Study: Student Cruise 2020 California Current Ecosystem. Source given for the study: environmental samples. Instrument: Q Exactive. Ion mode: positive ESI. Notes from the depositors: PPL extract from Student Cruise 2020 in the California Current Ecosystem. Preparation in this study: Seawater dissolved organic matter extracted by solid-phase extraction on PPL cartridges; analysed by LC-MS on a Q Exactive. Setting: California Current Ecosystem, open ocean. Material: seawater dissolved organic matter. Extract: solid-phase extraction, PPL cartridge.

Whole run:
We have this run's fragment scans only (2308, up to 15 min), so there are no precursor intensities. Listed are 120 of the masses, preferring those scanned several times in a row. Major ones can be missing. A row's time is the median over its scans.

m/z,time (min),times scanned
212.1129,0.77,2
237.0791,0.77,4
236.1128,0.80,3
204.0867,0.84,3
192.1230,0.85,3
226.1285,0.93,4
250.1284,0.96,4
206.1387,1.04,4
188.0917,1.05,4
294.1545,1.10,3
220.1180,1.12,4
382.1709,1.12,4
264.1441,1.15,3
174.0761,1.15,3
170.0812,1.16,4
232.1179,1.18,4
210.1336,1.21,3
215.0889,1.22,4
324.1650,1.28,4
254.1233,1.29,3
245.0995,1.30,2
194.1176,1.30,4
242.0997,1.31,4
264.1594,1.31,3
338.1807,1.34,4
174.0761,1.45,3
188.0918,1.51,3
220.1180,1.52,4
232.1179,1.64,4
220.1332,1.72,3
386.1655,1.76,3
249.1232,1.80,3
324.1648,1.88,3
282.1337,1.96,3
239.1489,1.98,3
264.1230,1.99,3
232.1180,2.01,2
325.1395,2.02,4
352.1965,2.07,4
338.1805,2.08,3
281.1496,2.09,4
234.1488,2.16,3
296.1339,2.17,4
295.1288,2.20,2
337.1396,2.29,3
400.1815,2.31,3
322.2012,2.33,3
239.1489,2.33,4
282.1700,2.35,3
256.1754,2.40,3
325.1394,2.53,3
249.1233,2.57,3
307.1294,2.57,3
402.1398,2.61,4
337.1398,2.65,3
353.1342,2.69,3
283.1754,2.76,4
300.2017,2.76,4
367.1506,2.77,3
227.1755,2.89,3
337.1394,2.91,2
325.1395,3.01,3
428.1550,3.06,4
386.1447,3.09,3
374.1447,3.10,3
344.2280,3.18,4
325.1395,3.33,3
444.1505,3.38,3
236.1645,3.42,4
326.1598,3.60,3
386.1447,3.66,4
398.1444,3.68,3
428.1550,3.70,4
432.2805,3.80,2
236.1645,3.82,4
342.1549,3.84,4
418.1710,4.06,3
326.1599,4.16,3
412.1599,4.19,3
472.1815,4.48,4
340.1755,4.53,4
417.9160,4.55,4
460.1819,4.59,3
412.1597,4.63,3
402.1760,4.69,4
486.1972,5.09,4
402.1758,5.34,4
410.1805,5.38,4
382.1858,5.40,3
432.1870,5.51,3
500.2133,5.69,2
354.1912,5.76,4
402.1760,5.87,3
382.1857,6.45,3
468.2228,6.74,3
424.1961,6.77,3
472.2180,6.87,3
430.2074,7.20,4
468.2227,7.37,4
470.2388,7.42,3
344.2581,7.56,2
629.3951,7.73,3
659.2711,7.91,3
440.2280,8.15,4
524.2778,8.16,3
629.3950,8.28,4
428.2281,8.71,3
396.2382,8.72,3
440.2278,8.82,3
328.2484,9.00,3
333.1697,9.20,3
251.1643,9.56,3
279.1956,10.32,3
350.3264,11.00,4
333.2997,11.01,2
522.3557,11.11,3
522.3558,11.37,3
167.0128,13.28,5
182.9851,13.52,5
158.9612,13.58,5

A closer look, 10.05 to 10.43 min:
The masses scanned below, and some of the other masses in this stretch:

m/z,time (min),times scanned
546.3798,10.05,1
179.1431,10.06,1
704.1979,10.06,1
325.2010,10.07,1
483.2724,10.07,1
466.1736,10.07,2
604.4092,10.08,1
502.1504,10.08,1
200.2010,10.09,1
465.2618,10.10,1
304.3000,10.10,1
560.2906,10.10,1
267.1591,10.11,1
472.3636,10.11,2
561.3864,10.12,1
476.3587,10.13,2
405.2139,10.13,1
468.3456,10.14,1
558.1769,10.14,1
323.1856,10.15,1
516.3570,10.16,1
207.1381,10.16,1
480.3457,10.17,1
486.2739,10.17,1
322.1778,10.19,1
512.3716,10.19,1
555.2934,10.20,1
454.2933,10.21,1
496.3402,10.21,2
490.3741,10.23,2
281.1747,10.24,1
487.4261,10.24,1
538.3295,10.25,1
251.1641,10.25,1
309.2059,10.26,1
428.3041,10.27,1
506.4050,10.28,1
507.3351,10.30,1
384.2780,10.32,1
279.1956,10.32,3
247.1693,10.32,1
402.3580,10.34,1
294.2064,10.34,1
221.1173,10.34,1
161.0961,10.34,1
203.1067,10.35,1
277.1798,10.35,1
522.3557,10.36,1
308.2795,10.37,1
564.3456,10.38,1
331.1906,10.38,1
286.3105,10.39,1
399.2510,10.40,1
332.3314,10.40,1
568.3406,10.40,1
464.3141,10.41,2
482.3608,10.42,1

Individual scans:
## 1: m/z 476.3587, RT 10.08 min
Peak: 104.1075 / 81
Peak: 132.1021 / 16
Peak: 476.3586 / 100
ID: Tentative composition C25H50NO7+.
Fragment ions: 104.1075 = C5H14NO+ | 132.1021 = C6H14NO2+ | 476.3586 = precursor

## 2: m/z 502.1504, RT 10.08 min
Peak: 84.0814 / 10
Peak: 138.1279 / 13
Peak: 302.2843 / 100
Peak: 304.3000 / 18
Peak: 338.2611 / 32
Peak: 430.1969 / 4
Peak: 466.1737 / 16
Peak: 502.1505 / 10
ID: By mass alone: 138.1279 C9H16N+, 84.0814 C5H10N+. No formula scored well. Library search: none.

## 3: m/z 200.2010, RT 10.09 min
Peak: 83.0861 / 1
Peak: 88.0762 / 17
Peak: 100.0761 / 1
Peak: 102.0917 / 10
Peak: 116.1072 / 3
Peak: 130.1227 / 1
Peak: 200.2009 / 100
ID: [M+H]+ of C12H25NO; probably Dodecanamide, CCCCCCCCCCCC(N)=O or a near isomer. Class: Fatty Acyls.
Fragment ions: 83.0861 = C6H11+ (C6H15NO lost) | 88.0762 = C4H10NO+ (C8H16 lost) | 100.0761 = C5H10NO+ (C7H16 lost) | 102.0917 = C5H12NO+ (C7H14 lost) | 116.1072 = C6H14NO+ (C6H12 lost) | 130.1227 = C7H16NO+ (C5H10 lost) | 200.2009 = precursor

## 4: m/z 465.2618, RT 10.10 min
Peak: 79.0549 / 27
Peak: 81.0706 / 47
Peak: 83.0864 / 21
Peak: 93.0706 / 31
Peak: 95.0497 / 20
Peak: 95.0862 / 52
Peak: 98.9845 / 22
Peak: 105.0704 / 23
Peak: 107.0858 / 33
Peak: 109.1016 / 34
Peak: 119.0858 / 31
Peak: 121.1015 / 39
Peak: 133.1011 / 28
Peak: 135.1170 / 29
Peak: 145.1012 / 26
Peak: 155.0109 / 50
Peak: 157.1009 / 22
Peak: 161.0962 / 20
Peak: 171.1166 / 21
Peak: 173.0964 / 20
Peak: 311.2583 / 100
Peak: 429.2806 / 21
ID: Tentatively the lipid LPG 16:1 (C22H43O9P, [M+H-H2O]+). Another ion of the same compound would help confirm this.
Fragment ions: 79.0549 = C6H7+ | 81.0706 = C6H9+ | 83.0864 = C6H11+ | 93.0706 = C7H9+ | 95.0497 = C6H7O+ | 95.0862 = C7H11+ | 98.9845 = H4O4P+ | 105.0704 = C8H9+ | 107.0858 = C8H11+ | 109.1016 = C8H13+ | 119.0858 = C9H11+ | 121.1015 = C9H13+ | 133.1011 = C10H13+ | 135.1170 = C10H15+ | 145.1012 = C11H13+ | 155.0109 = C3H8O5P+ | 157.1009 = C12H13+ | 161.0962 = C11H13O+ | 171.1166 = C13H15+ | 173.0964 = C12H13O+ | 311.2583 = C19H35O3+ (C3H7O5P lost)

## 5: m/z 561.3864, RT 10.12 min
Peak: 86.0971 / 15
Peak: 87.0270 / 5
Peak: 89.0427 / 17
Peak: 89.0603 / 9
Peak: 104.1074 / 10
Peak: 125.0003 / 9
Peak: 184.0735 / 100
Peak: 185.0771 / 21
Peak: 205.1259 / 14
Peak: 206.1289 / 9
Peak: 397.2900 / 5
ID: By mass alone: 104.1074 C5H14NO+, 89.0603 C4H9O2+, 86.0971 C5H12N+. No formula scored well. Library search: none.

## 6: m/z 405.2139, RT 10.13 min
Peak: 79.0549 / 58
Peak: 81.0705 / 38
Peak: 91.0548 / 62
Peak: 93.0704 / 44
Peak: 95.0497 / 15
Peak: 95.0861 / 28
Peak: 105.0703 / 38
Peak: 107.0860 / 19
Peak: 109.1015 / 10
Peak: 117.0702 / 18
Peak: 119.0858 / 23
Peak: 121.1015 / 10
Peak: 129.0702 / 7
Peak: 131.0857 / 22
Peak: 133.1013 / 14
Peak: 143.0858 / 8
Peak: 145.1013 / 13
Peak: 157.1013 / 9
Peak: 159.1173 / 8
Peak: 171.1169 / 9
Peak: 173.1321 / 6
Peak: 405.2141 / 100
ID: By mass alone: 171.1169 C13H15+, 159.1173 C12H15+, 157.1013 C12H13+, 145.1013 C11H13+, 143.0858 C11H11+, 133.1013 C10H13+, 131.0857 C10H11+, 129.0702 C10H9+, 121.1015 C9H13+, 119.0858 C9H11+, 117.0702 C9H9+, 109.1015 C8H13+, 107.0860 C8H11+, 105.0703 C8H9+, 95.0861 C7H11+, 95.0497 C6H7O+, 93.0704 C7H9+, 91.0548 C7H7+, 81.0705 C6H9+, 79.0549 C6H7+. Formula candidates: C23H28F3N2O+ 0.10. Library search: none.

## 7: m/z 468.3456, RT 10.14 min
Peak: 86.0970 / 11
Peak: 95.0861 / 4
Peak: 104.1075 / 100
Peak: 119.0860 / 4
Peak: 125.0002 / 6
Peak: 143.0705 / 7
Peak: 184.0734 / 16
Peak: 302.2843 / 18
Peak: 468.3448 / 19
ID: Likely the lipid LPC O-15:0 (C23H50NO6P, [M+H]+).
Fragment ions: 86.0970 = C5H12N+ | 95.0861 = C7H11+ | 104.1075 = C5H14NO+ | 119.0860 = C9H11+ | 125.0002 = C2H6O4P+ | 143.0705 = C7H11O3+ | 184.0734 = C5H15NO4P+ | 302.2843 = C21H36N+ | 468.3448 = precursor

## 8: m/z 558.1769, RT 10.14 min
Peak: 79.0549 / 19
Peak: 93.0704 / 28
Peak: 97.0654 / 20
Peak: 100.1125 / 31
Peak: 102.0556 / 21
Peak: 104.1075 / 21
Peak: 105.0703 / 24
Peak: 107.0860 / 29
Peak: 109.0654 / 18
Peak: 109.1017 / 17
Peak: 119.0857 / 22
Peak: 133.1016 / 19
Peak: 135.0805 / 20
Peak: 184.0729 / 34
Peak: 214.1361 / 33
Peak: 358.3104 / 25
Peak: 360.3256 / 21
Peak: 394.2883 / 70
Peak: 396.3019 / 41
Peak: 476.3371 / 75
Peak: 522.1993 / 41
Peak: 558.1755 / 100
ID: By mass alone: 135.0805 C9H11O+, 133.1016 C10H13+, 119.0857 C9H11+, 109.1017 C8H13+, 109.0654 C7H9O+, 107.0860 C8H11+, 105.0703 C8H9+, 104.1075 C5H14NO+, 102.0556 C4H8NO2+, 100.1125 C6H14N+, 97.0654 C6H9O+, 93.0704 C7H9+, 79.0549 C6H7+. No formula scored well. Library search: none.

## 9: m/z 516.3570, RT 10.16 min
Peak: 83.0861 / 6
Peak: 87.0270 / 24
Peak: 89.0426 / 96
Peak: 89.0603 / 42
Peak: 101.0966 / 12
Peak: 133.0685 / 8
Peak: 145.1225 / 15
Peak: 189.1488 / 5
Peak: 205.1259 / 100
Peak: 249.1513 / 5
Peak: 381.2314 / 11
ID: Tentative composition C24H54NO8S+. The call may need more than this one scan.
Fragment ions: 83.0861 = C6H11+ | 87.0270 = C4H7S+ | 89.0426 = C4H9S+ | 89.0603 = C4H9O2+ | 101.0966 = C6H13O+ | 133.0685 = C6H13OS+ | 145.1225 = C8H17O2+ | 189.1488 = C10H21O3+ | 205.1259 = C10H21O2S+

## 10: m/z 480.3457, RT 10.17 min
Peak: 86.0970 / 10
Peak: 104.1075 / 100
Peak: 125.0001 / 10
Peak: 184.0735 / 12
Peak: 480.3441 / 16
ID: Ion formula C24H51NO6P+; adduct and structure open. Class: Glycerophospholipids.
Fragment ions: 86.0970 = C5H12N+ | 104.1075 = C5H14NO+ | 125.0001 = C2H6O4P+ | 184.0735 = C5H15NO4P+ | 480.3441 = precursor

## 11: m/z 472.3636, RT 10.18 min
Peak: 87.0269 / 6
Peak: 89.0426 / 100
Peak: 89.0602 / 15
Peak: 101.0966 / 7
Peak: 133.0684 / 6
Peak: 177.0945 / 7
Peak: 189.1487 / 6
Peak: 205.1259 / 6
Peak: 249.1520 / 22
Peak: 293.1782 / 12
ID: Ion formula C26H50NO6+; adduct and structure open. A better scan would help confirm this. Some main peaks are unassigned, so the spectrum may be mixed.

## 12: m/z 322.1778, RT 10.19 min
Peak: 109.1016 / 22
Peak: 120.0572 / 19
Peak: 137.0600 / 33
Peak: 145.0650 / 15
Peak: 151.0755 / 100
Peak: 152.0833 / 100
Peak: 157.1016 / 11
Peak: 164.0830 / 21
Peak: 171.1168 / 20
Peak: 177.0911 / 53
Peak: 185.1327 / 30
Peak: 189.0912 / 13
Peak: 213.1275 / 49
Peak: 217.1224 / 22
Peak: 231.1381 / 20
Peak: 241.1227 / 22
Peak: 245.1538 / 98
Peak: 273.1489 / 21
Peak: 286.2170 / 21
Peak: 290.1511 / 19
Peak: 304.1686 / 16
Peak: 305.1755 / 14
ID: Precursor loses H2O to 304.1686. By mass alone: 157.1016 C12H13+, 145.0650 C10H9O+, 109.1016 C8H13+. No formula scored well. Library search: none.

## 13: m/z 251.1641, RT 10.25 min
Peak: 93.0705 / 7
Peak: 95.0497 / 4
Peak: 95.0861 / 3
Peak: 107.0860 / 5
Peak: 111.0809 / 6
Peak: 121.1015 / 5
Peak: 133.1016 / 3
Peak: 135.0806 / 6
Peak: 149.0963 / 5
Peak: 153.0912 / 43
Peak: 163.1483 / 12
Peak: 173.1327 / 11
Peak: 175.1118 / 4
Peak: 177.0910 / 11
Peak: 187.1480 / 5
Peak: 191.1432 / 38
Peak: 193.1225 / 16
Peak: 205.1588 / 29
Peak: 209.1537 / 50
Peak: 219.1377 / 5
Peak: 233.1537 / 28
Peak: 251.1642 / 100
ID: Likely formula C15H22O3 ([M+H]+, ion C15H23O3+).
Fragment ions: 93.0705 = C7H9+ (C8H14O3 lost) | 95.0497 = C6H7O+ (C9H16O2 lost) | 95.0861 = C7H11+ (C8H12O3 lost) | 107.0860 = C8H11+ (C7H12O3 lost) | 111.0809 = C7H11O+ (C8H12O2 lost) | 121.1015 = C9H13+ (C6H10O3 lost) | 133.1016 = C10H13+ (C5H10O3 lost) | 135.0806 = C9H11O+ (C6H12O2 lost) | 149.0963 = C10H13O+ (C5H10O2 lost) | 153.0912 = C9H13O2+ (C6H10O lost) | 163.1483 = C12H19+ (C3H4O3 lost) | 173.1327 = C13H17+ (C2H6O3 lost) | 175.1118 = C12H15O+ (C3H8O2 lost) | 177.0910 = C11H13O2+ (C4H10O lost) | 187.1480 = C14H19+ (CH2O2 + H2O lost) | 191.1432 = C13H19O+ (C2H4O2 lost) | 193.1225 = C12H17O2+ (C3H6O lost) | 205.1588 = C14H21O+ (CH2O2 lost) | 209.1537 = C13H21O2+ (C2H2O lost) | 233.1537 = C15H21O2+ (H2O lost) | 251.1642 = precursor

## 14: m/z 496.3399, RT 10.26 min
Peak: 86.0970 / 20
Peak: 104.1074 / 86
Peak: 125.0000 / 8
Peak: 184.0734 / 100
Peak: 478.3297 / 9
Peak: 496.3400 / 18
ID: [M+H]+ of LPC 16:0, C24H50NO7P (rule-based lipid annotation). Branching and the place of the chain on the backbone are not determined.
Fragment ions: 86.0970 = C5H12N+ | 104.1074 = C5H14NO+ | 125.0000 = C2H6O4P+ | 184.0734 = C5H15NO4P+ | 478.3297 = C24H49NO6P+ (H2O lost) | 496.3400 = precursor

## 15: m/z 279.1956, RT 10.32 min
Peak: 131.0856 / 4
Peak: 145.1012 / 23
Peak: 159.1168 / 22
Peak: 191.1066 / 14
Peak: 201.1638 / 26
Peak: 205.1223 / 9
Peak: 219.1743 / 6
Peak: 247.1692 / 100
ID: Ion formula C17H27O3+; adduct and structure open.
Fragment ions: 131.0856 = C10H11+ (C7H16O3 lost) | 145.1012 = C11H13+ (C6H14O3 lost) | 159.1168 = C12H15+ (C5H12O3 lost) | 191.1066 = C12H15O2+ (C5H12O lost) | 201.1638 = C15H21+ (C2H6O3 lost) | 205.1223 = C13H17O2+ (C4H10O lost) | 219.1743 = C15H23O+ (C2H4O2 lost) | 247.1692 = C16H23O2+ (CH4O lost)

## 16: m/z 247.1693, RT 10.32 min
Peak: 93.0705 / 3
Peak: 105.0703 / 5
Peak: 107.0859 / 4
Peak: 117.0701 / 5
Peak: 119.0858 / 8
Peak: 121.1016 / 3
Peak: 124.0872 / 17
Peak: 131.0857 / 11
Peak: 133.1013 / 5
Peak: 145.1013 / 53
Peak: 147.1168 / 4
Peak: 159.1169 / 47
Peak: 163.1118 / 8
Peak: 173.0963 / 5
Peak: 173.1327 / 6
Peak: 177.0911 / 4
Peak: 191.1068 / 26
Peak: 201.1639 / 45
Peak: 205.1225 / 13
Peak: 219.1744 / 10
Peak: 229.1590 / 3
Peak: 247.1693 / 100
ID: Ion formula C16H23O2+; adduct and structure open.
Fragment ions: 93.0705 = C7H9+ (C9H14O2 lost) | 105.0703 = C8H9+ (C8H14O2 lost) | 107.0859 = C8H11+ (C8H12O2 lost) | 117.0701 = C9H9+ (C7H14O2 lost) | 119.0858 = C9H11+ (C7H12O2 lost) | 121.1016 = C9H13+ (C7H10O2 lost) | 131.0857 = C10H11+ (C6H12O2 lost) | 133.1013 = C10H13+ (C6H10O2 lost) | 145.1013 = C11H13+ (C5H10O2 lost) | 147.1168 = C11H15+ (C5H8O2 lost) | 159.1169 = C12H15+ (C4H8O2 lost) | 163.1118 = C11H15O+ (C5H8O lost) | 173.0963 = C12H13O+ (C4H10O lost) | 173.1327 = C13H17+ (C3H6O2 lost) | 177.0911 = C11H13O2+ (C5H10 lost) | 191.1068 = C12H15O2+ (C4H8 lost) | 201.1639 = C15H21+ (CH2O2 lost) | 205.1225 = C13H17O2+ (C3H6 lost) | 219.1744 = C15H23O+ (CO lost) | 229.1590 = C16H21O+ (H2O lost) | 247.1693 = precursor

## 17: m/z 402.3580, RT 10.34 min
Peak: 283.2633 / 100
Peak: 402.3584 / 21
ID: Tentatively 2-hexadecanoyloxyethyl-bis(2-hydroxyethyl)-methylazanium, CCCCCCCCCCCCCCCC(=O)OCC[N+](C)(CCO)CCO or a related isomer (C23H48NO4, [M]+).
Fragment ions: 283.2633 = C18H35O2+ (C5H13NO2 lost) | 402.3584 = precursor

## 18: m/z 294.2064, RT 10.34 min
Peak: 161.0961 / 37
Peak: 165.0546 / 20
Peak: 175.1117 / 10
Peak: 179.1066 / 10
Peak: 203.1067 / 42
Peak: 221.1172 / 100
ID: Ion formula C17H28NO3+; adduct and structure open. Class: Benzene and substituted derivatives.
Fragment ions: 161.0961 = C11H13O+ (C6H15NO2 lost) | 165.0546 = C9H9O3+ (C8H19N lost) | 175.1117 = C12H15O+ (C5H13NO2 lost) | 179.1066 = C11H15O2+ (C6H13NO lost) | 221.1172 = C13H17O3+ (C4H11N lost)

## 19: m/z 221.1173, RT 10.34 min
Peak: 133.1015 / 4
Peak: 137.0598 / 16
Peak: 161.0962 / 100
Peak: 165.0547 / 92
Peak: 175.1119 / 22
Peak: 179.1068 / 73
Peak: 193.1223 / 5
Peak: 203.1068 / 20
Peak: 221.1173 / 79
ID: Ion formula C13H17O3+; adduct and structure open.
Fragment ions: 133.1015 = C10H13+ (C3H4O3 lost) | 137.0598 = C8H9O2+ (C5H8O lost) | 161.0962 = C11H13O+ (C2H4O2 lost) | 165.0547 = C9H9O3+ (C4H8 lost) | 175.1119 = C12H15O+ (CH2O2 lost) | 179.1068 = C11H15O2+ (C2H2O lost) | 193.1223 = C12H17O2+ (CO lost) | 203.1068 = C13H15O2+ (H2O lost) | 221.1173 = precursor

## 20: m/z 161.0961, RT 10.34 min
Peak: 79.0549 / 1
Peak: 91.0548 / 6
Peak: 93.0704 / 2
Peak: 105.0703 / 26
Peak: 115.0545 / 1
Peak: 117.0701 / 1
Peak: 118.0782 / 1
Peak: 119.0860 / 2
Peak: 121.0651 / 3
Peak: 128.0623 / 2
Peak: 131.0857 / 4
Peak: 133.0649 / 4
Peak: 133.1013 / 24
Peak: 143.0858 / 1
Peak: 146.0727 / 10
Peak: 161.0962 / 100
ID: Level 3: related to the [M+H]+ ion of 4-Phenyl-3-buten-2-one, CC(=O)C=Cc1ccccc1, with +CH2 (+14.0157 Da). That gives C11H12O ([M+H]+). Likely change: one more CH2 (methylated form or homolog). The scaffold is a hypothesis.
Fragment ions: 79.0549 = C6H7+ (C5H6O lost) | 91.0548 = C7H7+ (C4H6O lost) | 93.0704 = C7H9+ (C4H4O lost) | 105.0703 = C8H9+ (C3H4O lost) | 115.0545 = C9H7+ (C2H6O lost) | 117.0701 = C9H9+ (C2H4O lost) | 119.0860 = C9H11+ (C2H2O lost) | 121.0651 = C8H9O+ (C3H4 lost) | 131.0857 = C10H11+ (CH2O lost) | 133.1013 = C10H13+ (CO lost) | 143.0858 = C11H11+ (H2O lost) | 146.0727 = C10H10O+• | 161.0962 = precursor

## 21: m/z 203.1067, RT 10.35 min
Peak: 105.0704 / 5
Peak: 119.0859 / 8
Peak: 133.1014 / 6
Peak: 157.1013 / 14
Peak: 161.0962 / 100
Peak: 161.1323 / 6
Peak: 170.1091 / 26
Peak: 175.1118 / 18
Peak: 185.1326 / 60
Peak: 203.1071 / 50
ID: Ion formula C13H15O2+; adduct and structure open.
Fragment ions: 105.0704 = C8H9+ (C5H6O2 lost) | 119.0859 = C9H11+ (C4H4O2 lost) | 133.1014 = C10H13+ (C3H2O2 lost) | 157.1013 = C12H13+ (CH2O2 lost) | 161.0962 = C11H13O+ (C2H2O lost) | 175.1118 = C12H15O+ (CO lost) | 203.1071 = precursor

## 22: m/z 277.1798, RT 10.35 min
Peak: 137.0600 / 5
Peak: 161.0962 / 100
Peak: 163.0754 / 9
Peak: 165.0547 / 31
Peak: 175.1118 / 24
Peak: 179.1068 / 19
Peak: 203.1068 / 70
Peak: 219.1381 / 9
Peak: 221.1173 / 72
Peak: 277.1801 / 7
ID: Ion formula C17H25O3+; adduct and structure open.
Fragment ions: 137.0600 = C8H9O2+ (C9H16O lost) | 161.0962 = C11H13O+ (C6H12O2 lost) | 163.0754 = C10H11O2+ (C7H14O lost) | 165.0547 = C9H9O3+ (C8H16 lost) | 175.1118 = C12H15O+ (C5H10O2 lost) | 179.1068 = C11H15O2+ (C6H10O lost) | 203.1068 = C13H15O2+ (C4H10O lost) | 219.1381 = C14H19O2+ (C3H6O lost) | 221.1173 = C13H17O3+ (C4H8 lost) | 277.1801 = precursor

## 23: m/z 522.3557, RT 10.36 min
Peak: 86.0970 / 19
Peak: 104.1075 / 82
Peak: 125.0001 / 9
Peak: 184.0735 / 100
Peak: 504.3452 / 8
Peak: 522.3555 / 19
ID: Level 3: LPC 18:1 | C26H52NO7P | [M+H]+. Double-bond position and branching are not determined.
Fragment ions: 86.0970 = C5H12N+ | 104.1075 = C5H14NO+ | 125.0001 = C2H6O4P+ | 184.0735 = C5H15NO4P+ | 504.3452 = C26H51NO6P+ (H2O lost) | 522.3555 = precursor

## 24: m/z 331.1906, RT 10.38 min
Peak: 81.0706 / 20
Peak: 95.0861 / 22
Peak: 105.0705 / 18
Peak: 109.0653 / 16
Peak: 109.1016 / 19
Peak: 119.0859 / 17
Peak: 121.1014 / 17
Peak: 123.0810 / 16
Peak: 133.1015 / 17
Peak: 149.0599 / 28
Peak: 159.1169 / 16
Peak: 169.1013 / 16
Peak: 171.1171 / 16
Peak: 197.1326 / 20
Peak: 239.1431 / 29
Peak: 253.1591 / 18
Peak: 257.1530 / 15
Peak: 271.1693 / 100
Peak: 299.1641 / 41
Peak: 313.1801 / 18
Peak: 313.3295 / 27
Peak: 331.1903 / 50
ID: Ion formula C20H27O4+; adduct and structure open.
Fragment ions: 81.0706 = C6H9+ | 95.0861 = C7H11+ | 105.0705 = C8H9+ | 109.0653 = C7H9O+ | 109.1016 = C8H13+ | 119.0859 = C9H11+ | 121.1014 = C9H13+ | 123.0810 = C8H11O+ | 133.1015 = C10H13+ (C10H14O4 lost) | 149.0599 = C9H9O2+ (C11H18O2 lost) | 159.1169 = C12H15+ (C8H12O4 lost) | 169.1013 = C13H13+ (C7H14O4 lost) | 171.1171 = C13H15+ (C7H12O4 lost) | 197.1326 = C15H17+ (C5H10O4 lost) | 239.1431 = C17H19O+ (C3H8O3 lost) | 253.1591 = C18H21O+ (C2H6O3 lost) | 271.1693 = C18H23O2+ (C2H4O2 lost) | 313.1801 = C20H25O3+ (H2O lost) | 331.1903 = precursor

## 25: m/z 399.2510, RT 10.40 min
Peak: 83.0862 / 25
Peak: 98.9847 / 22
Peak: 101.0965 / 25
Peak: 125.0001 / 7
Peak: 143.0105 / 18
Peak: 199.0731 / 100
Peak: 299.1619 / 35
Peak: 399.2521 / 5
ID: [M+H]+, C18H39O7P, CCCCOCCOP(=O)(OCCOCCCC)OCCOCCCC, Tri(butoxyethyl)phosphate [level 2]. Belongs to Organic acids and derivatives / Organic phosphoric acids and derivatives.
Fragment ions: 83.0862 = C6H11+ | 98.9847 = H4O4P+ | 101.0965 = C6H13O+ from *CCOCCCC | 125.0001 = C2H6O4P+ | 143.0105 = C2H8O5P+ | 199.0731 = C6H16O5P+ | 299.1619 = C12H28O6P+ from *OP(=O)(OCCOCCCC)OCCOCCCC | 399.2521 = precursor

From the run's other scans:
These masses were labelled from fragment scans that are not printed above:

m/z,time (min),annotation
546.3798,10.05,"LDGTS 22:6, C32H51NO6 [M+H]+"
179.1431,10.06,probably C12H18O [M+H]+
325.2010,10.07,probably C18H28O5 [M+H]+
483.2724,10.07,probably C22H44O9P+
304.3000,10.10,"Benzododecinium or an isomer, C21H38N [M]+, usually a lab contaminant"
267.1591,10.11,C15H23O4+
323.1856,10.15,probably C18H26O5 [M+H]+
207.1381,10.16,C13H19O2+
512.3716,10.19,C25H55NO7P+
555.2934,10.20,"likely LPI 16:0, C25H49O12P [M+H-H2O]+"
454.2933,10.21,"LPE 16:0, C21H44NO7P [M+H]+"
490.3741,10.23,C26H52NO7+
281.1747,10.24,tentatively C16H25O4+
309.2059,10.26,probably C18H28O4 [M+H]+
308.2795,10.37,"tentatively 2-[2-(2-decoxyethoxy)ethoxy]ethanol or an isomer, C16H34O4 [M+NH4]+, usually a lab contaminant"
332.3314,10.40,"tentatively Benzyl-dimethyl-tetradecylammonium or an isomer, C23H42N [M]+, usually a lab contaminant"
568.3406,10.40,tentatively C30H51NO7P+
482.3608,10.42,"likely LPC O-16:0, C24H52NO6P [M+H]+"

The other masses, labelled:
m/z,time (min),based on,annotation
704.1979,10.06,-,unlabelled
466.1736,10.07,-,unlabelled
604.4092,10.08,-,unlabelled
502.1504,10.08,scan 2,unlabelled
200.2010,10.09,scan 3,"likely Dodecanamide or an isomer, C12H25NO [M+H]+, usually a lab contaminant"
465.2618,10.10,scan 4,"tentatively LPG 16:1, C22H43O9P [M+H-H2O]+"
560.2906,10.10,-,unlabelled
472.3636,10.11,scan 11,probably C26H50NO6+ (the spectrum may be mixed)
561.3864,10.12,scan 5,unlabelled
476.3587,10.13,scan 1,tentatively C25H50NO7+
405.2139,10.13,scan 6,unlabelled
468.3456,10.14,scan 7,"likely LPC O-15:0, C23H50NO6P [M+H]+"
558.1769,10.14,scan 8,unlabelled
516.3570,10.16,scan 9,tentatively C24H54NO8S+
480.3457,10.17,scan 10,C24H51NO6P+
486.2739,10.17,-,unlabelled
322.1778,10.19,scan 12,unlabelled
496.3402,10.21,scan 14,"LPC 16:0, C24H50NO7P [M+H]+"
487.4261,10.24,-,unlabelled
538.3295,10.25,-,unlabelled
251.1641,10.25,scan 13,probably C15H22O3 [M+H]+
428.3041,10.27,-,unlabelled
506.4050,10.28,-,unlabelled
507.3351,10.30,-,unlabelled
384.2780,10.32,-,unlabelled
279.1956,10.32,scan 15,C17H27O3+
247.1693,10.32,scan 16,C16H23O2+
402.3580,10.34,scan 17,"tentatively 2-hexadecanoyloxyethyl-bis(2-hydroxyethyl)-methylazanium or an isomer, C23H48NO4 [M]+, usually a lab contaminant"
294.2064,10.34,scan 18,C17H28NO3+
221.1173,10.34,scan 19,C13H17O3+
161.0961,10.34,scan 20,probably C11H12O [M+H]+
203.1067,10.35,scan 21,C13H15O2+
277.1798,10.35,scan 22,C17H25O3+
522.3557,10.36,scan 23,"LPC 18:1, C26H52NO7P [M+H]+"
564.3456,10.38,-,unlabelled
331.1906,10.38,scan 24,C20H27O4+
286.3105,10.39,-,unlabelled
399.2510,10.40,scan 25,"putatively Tri(butoxyethyl)phosphate, C18H39O7P [M+H]+, usually a lab contaminant"
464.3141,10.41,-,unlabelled